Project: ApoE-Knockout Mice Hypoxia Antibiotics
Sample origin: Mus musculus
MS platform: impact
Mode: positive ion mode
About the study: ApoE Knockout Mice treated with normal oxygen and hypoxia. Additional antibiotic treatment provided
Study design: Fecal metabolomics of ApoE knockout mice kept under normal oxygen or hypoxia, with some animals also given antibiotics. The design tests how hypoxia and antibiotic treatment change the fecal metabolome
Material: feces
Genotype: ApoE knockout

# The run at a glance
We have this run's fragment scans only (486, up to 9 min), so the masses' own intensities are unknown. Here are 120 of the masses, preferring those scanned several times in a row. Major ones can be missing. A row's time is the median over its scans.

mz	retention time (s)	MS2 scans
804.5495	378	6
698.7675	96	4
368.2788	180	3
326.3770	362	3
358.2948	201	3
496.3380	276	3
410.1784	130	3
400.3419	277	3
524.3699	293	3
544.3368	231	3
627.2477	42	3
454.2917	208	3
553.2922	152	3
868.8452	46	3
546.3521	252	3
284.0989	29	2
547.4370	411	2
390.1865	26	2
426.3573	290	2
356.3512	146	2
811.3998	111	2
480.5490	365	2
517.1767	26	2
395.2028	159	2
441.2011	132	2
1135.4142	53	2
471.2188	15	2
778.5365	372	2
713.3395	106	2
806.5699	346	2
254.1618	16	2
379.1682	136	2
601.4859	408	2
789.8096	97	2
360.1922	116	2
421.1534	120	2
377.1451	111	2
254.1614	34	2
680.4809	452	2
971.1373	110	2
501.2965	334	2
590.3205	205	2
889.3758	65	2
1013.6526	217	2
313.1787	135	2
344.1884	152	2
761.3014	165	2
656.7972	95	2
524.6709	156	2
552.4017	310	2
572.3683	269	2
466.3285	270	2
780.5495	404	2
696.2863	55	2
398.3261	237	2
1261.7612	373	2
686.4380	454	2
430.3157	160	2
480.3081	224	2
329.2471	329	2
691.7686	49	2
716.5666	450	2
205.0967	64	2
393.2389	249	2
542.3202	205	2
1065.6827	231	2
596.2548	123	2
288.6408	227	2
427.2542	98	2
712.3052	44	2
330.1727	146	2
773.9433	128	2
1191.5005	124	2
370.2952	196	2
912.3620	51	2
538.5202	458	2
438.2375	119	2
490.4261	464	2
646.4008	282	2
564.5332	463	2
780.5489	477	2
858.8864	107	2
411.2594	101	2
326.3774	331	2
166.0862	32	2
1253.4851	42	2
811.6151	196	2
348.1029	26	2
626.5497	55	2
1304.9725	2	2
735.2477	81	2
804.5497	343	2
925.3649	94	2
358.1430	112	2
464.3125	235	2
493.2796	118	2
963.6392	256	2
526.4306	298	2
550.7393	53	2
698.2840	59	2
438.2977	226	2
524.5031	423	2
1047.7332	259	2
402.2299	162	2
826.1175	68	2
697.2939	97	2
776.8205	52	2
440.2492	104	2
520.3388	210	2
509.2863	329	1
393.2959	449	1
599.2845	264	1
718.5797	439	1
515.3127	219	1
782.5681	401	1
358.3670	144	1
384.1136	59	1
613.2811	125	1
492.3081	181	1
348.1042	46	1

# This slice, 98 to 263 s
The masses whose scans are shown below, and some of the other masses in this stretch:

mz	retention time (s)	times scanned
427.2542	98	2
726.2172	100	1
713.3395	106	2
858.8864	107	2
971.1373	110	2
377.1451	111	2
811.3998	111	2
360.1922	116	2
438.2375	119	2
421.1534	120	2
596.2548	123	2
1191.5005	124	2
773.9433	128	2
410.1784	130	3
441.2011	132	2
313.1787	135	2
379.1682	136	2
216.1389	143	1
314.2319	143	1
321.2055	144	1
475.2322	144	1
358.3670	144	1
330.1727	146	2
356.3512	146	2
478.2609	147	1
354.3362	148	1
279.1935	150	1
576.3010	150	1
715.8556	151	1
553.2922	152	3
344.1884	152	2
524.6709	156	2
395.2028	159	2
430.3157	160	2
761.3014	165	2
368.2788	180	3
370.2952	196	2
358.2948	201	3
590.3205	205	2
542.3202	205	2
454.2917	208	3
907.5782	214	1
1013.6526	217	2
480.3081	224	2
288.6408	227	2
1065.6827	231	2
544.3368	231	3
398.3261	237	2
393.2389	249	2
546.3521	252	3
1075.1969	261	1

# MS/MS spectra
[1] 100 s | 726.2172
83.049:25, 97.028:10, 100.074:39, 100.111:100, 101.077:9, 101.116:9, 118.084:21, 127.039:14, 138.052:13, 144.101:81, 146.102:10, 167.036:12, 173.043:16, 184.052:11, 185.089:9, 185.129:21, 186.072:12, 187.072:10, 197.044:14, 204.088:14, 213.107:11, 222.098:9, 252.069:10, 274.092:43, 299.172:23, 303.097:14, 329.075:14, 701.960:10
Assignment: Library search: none. No confident formula. Low-mass fragments fit 127.039 C6H7O3+, 100.111 C6H14N+, 97.028 C5H5O2+, 83.049 C5H7O+.

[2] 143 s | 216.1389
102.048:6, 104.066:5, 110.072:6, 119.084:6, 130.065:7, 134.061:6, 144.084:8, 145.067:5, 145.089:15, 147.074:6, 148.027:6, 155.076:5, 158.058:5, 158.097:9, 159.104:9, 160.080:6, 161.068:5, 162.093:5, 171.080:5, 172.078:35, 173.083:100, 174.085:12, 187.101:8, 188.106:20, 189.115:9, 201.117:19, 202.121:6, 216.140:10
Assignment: Ion C14H18NO+, likely [M+H]+ of C14H17NO; structure open. This scan alone may not settle the call. (p = 0.74).
Annotated peaks:
119.084 C9H11+ (loss of C5H7NO)
130.065 C9H8N+ (loss of C5H10O)
145.089 C10H11N+•
158.097 C11H12N+ (loss of C3H6O)
171.080 C12H11O+ (loss of C2H7N)
173.083 C11H11NO+•
188.106 C12H14NO+ (loss of C2H4)
216.140 C14H18NO+ (precursor)

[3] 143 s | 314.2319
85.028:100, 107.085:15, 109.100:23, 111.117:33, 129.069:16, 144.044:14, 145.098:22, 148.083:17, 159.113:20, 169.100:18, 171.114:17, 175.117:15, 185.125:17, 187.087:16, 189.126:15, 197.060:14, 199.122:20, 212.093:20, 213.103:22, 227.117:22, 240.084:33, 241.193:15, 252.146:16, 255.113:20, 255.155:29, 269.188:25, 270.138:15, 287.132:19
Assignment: Ion formula C17H32NO4+; adduct and structure open. Some main peaks are unassigned, so the spectrum may be mixed.

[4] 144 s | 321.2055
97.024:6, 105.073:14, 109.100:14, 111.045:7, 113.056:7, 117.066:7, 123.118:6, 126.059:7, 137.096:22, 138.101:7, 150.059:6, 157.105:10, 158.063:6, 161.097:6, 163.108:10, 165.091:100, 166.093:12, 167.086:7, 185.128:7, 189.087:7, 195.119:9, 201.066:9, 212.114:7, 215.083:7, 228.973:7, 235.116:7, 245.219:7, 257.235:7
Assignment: [M+H]+ of C19H28O4; best candidate, uncertain: 5'-Carboxy-alpha-chromanol, Cc1c(C)c2c(c(C)c1O)CCC(C)(CCCC(C)C(=O)O)O2. (p = 0.56).
Chance of each structure for C19H28O4 [M+H]+:
5'-Carboxy-alpha-chromanol, Cc1c(C)c2c(c(C)c1O)CCC(C)(CCCC(C)C(=O)O)O2 0.56
Cc1c(C)c2c(c(C)c1O)CCC(C)(CCC(=O)OC(C)C)O2 0.09
something else 0.35
Annotated peaks:
109.100 C8H13+
137.096 C9H13O+
161.097 C11H13O+
165.091 C10H13O2+
167.086 C13H11+

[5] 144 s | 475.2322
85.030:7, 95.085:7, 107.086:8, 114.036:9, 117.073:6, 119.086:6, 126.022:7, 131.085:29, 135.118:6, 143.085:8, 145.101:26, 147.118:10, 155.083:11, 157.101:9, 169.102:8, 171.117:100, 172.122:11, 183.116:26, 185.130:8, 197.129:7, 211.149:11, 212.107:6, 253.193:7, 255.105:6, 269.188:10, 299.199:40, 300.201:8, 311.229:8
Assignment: Ion C26H35O8+, likely [M+H]+ of C26H34O8; structure open. (p = 0.87).
Annotated peaks:
95.085 C7H11+
119.086 C9H11+
131.085 C10H11+
143.085 C11H11+
145.101 C11H13+
157.101 C12H13+
171.117 C13H15+
183.116 C14H15+
299.199 C20H27O2+

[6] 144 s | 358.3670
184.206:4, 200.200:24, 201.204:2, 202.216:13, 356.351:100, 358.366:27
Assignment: Ion C22H48NO2+, likely [M]+ of C22H48NO2; structure open.

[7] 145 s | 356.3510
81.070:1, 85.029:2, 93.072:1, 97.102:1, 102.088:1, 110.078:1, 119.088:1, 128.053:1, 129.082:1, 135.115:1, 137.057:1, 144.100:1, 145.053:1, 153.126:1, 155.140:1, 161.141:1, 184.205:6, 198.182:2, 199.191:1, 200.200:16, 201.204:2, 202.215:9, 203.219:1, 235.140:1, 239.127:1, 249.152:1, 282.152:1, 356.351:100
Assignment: Ion formula C22H46NO2+; adduct and structure open. This scan alone may not settle the call. (p = 0.94).
Annotated peaks:
81.070 C6H9+
85.029 C4H5O2+
153.126 C10H17O+
184.205 C12H26N+
200.200 C12H26NO+
202.215 C12H28NO+
356.351 C22H46NO2+ (precursor)

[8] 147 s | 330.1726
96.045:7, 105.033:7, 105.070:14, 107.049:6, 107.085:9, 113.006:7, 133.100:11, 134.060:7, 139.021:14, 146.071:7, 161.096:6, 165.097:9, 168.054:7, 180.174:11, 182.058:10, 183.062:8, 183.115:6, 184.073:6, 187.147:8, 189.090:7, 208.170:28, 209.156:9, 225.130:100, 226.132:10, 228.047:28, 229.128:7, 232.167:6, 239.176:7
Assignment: Tentative composition C16H28NO4S+. (p = 0.67).
Annotated peaks:
96.045 C5H6NO+
105.033 C7H5O+
105.070 C8H9+
107.049 C7H7O+
107.085 C8H11+
134.060 C8H8NO+
139.021 C7H7OS+
161.096 C11H13O+
180.174 C12H22N+
187.147 C14H19+
208.170 C13H22NO+
225.130 C13H21OS+

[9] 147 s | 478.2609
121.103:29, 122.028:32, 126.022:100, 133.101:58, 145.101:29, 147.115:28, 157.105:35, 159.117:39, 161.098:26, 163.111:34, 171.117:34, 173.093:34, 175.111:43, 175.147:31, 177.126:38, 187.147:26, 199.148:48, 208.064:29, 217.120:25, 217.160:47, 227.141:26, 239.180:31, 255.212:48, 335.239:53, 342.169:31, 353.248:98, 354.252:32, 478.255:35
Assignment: Ion C26H40NO5S+, likely [M+H]+ of C26H39NO5S; structure open. (p = 0.76). Likely class: Steroids and steroid derivatives.
Chance of each structure for C26H39NO5S [M+H]+:
CC(CCC(=O)NCCS(=O)(=O)O)C1CCC2C3C=CC4=CC(=O)CCC4(C)C3CCC12C (in silico) 0.13
something else 0.87
Annotated peaks:
126.022 C2H8NO3S+
133.101 C10H13+
145.101 C11H13+
157.105 C9H17S+
159.117 C12H15+
163.111 C11H15O+
171.117 C13H15+
175.111 C12H15O+
175.147 C13H19+
177.126 C12H17O+
187.147 C14H19+
199.148 C15H19+
208.064 C7H14NO4S+
239.180 C18H23+
335.239 C21H35OS+
342.169 C20H24NO4+
353.248 C24H33O2+

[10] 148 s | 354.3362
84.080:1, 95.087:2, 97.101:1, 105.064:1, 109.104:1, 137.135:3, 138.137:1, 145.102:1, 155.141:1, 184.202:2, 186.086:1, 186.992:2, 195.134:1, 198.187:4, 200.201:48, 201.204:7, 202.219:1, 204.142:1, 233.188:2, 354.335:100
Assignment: Ion C22H44NO2+, likely [M+H]+ of C22H43NO2; structure open. This scan alone may not settle the call. (p = 0.79).
Annotated peaks:
200.201 C12H26NO+
354.335 C22H44NO2+ (precursor)

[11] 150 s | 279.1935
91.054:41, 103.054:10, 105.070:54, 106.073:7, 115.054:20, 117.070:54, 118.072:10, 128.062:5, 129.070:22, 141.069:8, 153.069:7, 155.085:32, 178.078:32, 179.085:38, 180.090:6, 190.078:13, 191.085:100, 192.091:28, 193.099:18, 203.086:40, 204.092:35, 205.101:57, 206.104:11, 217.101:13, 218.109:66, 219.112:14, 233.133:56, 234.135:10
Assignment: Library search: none. No confident formula. Low-mass fragments fit 117.070 C9H9+, 103.054 C8H7+, 91.054 C7H7+.

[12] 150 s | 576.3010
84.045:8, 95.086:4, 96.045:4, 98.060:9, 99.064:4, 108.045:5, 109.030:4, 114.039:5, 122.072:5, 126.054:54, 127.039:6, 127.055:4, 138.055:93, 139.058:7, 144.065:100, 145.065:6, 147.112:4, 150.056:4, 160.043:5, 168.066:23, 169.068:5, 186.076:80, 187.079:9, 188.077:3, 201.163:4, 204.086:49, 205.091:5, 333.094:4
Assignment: Tentative composition C27H46NO12+. (p = 0.75).
Annotated peaks:
84.045 C4H6NO+
96.045 C5H6NO+
98.060 C5H8NO+
108.045 C6H6NO+
126.054 C6H8NO2+
127.039 C6H7O3+
138.055 C7H8NO2+
144.065 C6H10NO3+
145.065 C10H9O+
168.066 C8H10NO3+
186.076 C8H12NO4+
201.163 C15H21+
204.086 C8H14NO5+

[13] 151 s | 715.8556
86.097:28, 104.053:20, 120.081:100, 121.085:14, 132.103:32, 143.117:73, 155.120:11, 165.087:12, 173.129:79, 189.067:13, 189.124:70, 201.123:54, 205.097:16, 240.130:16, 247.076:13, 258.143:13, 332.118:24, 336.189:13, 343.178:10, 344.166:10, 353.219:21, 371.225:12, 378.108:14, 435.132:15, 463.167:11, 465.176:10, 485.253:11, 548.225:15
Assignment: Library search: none. No confident formula. Low-mass fragments fit 173.129 C8H17N2O2+, 143.117 C7H15N2O+, 120.081 C8H10N+, 86.097 C5H12N+.

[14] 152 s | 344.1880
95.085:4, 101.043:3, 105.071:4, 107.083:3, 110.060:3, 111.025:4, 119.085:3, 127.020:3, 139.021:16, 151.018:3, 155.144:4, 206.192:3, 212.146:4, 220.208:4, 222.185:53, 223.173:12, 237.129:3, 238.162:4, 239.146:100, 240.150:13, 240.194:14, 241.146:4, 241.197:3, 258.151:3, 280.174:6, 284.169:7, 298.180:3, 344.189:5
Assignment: Tentative composition C17H30NO4S+. (p = 0.57).
Annotated peaks:
139.021 C7H7OS+
212.146 C12H22NS+
222.185 C14H24NO+
238.162 C14H24NS+
239.146 C14H23OS+
344.189 C17H30NO4S+ (precursor)

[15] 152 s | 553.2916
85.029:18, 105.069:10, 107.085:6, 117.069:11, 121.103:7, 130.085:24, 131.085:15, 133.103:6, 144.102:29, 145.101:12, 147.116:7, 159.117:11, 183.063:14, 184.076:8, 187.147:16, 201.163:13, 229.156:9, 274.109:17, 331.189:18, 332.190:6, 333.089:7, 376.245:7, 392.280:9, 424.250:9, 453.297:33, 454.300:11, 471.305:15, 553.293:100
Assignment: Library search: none. No confident formula. Mass differences fit C5H7NO3 to 424.250. Low-mass fragments fit 159.117 C12H15+, 147.116 C11H15+, 145.101 C11H13+, 144.102 C7H14NO2+, 131.085 C10H11+, 107.085 C8H11+, 105.069 C8H9+.

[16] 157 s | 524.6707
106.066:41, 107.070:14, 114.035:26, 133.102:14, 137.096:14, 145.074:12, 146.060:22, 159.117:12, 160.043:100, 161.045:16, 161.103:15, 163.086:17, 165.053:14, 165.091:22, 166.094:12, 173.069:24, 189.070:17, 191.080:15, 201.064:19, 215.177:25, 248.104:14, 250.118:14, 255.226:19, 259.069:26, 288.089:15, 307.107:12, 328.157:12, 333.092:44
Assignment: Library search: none. No confident formula. Low-mass fragments fit 165.091 C10H13O2+, 159.117 C12H15+, 137.096 C9H13O+, 106.066 C7H8N+.

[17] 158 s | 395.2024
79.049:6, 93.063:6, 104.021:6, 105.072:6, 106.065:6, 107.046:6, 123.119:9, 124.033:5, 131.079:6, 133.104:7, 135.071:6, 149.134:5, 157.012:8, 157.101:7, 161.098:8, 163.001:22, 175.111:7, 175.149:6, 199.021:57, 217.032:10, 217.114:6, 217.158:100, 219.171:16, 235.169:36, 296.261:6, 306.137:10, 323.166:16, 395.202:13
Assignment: Tentative composition C19H32NaO7+. This scan alone may not settle the call. (p = 0.75).
Annotated peaks:
107.046 C5H8NaO+
157.101 C12H13+
175.111 C12H15O+
175.149 C13H19+
199.021 C6H8NaO6+
217.032 C6H10NaO7+
217.158 C15H21O+
219.171 C13H24NaO+
235.169 C15H23O2+
395.202 C19H32NaO7+ (precursor)

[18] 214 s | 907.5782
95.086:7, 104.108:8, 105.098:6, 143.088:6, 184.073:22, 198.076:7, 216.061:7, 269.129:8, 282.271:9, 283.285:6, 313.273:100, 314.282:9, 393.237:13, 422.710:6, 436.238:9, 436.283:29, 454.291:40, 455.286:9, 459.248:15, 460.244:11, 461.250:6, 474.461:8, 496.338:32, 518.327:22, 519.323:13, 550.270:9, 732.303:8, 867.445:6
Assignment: Tentative composition C42H89N2O14P2+. (p = 0.56).
Annotated peaks:
95.086 C7H11+
104.108 C5H14NO+
184.073 C5H15NO4P+
198.076 C9H12NO4+
313.273 C19H37O3+
393.237 C21H33N2O5+
454.291 C21H45NO7P+
460.244 C22H39NO7P+
496.338 C24H51NO7P+

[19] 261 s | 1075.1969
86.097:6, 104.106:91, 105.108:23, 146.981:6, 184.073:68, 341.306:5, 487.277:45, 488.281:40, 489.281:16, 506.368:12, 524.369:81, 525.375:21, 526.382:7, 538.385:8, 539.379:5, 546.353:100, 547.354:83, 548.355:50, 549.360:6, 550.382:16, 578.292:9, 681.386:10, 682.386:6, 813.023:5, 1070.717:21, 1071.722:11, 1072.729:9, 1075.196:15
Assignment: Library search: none. No confident formula. Low-mass fragments fit 104.106 C5H14NO+, 86.097 C5H12N+.

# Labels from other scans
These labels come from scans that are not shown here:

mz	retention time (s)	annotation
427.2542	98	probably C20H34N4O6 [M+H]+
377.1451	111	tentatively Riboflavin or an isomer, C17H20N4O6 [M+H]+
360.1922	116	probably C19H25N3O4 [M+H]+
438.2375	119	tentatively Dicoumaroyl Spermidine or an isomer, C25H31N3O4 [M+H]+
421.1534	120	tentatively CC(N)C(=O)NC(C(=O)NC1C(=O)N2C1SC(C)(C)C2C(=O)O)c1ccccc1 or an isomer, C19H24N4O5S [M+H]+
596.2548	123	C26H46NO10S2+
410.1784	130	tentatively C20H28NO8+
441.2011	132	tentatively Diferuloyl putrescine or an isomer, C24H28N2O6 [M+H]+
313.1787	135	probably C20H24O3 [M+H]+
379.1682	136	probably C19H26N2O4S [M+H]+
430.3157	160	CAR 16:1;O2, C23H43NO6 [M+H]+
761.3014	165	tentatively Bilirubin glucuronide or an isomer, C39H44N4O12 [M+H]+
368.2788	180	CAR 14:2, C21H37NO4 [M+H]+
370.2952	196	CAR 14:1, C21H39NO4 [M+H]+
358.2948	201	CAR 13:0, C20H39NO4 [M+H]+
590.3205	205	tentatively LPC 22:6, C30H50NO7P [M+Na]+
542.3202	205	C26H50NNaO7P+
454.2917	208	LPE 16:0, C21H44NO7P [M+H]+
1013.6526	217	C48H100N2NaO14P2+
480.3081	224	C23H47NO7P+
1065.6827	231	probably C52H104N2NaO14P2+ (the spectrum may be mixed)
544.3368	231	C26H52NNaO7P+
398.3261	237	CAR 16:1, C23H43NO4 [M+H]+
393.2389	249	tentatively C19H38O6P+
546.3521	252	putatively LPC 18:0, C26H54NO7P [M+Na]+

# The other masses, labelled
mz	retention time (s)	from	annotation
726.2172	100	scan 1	not assigned
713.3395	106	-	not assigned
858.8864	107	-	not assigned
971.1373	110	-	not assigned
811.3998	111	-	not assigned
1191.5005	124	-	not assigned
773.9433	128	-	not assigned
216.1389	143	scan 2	probably C14H17NO [M+H]+
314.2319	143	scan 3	probably C17H32NO4+ (the spectrum may be mixed)
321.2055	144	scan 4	tentatively 5'-Carboxy-alpha-chromanol, C19H28O4 [M+H]+
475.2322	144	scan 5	probably C26H34O8 [M+H]+
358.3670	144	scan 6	probably C22H48NO2 [M]+
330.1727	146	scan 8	tentatively C16H28NO4S+
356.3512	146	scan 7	probably C22H46NO2+
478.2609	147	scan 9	probably C26H39NO5S [M+H]+
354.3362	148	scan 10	probably C22H43NO2 [M+H]+
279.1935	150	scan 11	not assigned
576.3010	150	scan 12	tentatively C27H46NO12+
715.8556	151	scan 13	not assigned
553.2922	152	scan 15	not assigned
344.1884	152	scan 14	tentatively C17H30NO4S+
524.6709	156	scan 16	not assigned
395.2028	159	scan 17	tentatively C19H32NaO7+
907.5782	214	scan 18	tentatively C42H89N2O14P2+
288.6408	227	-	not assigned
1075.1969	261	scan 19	not assigned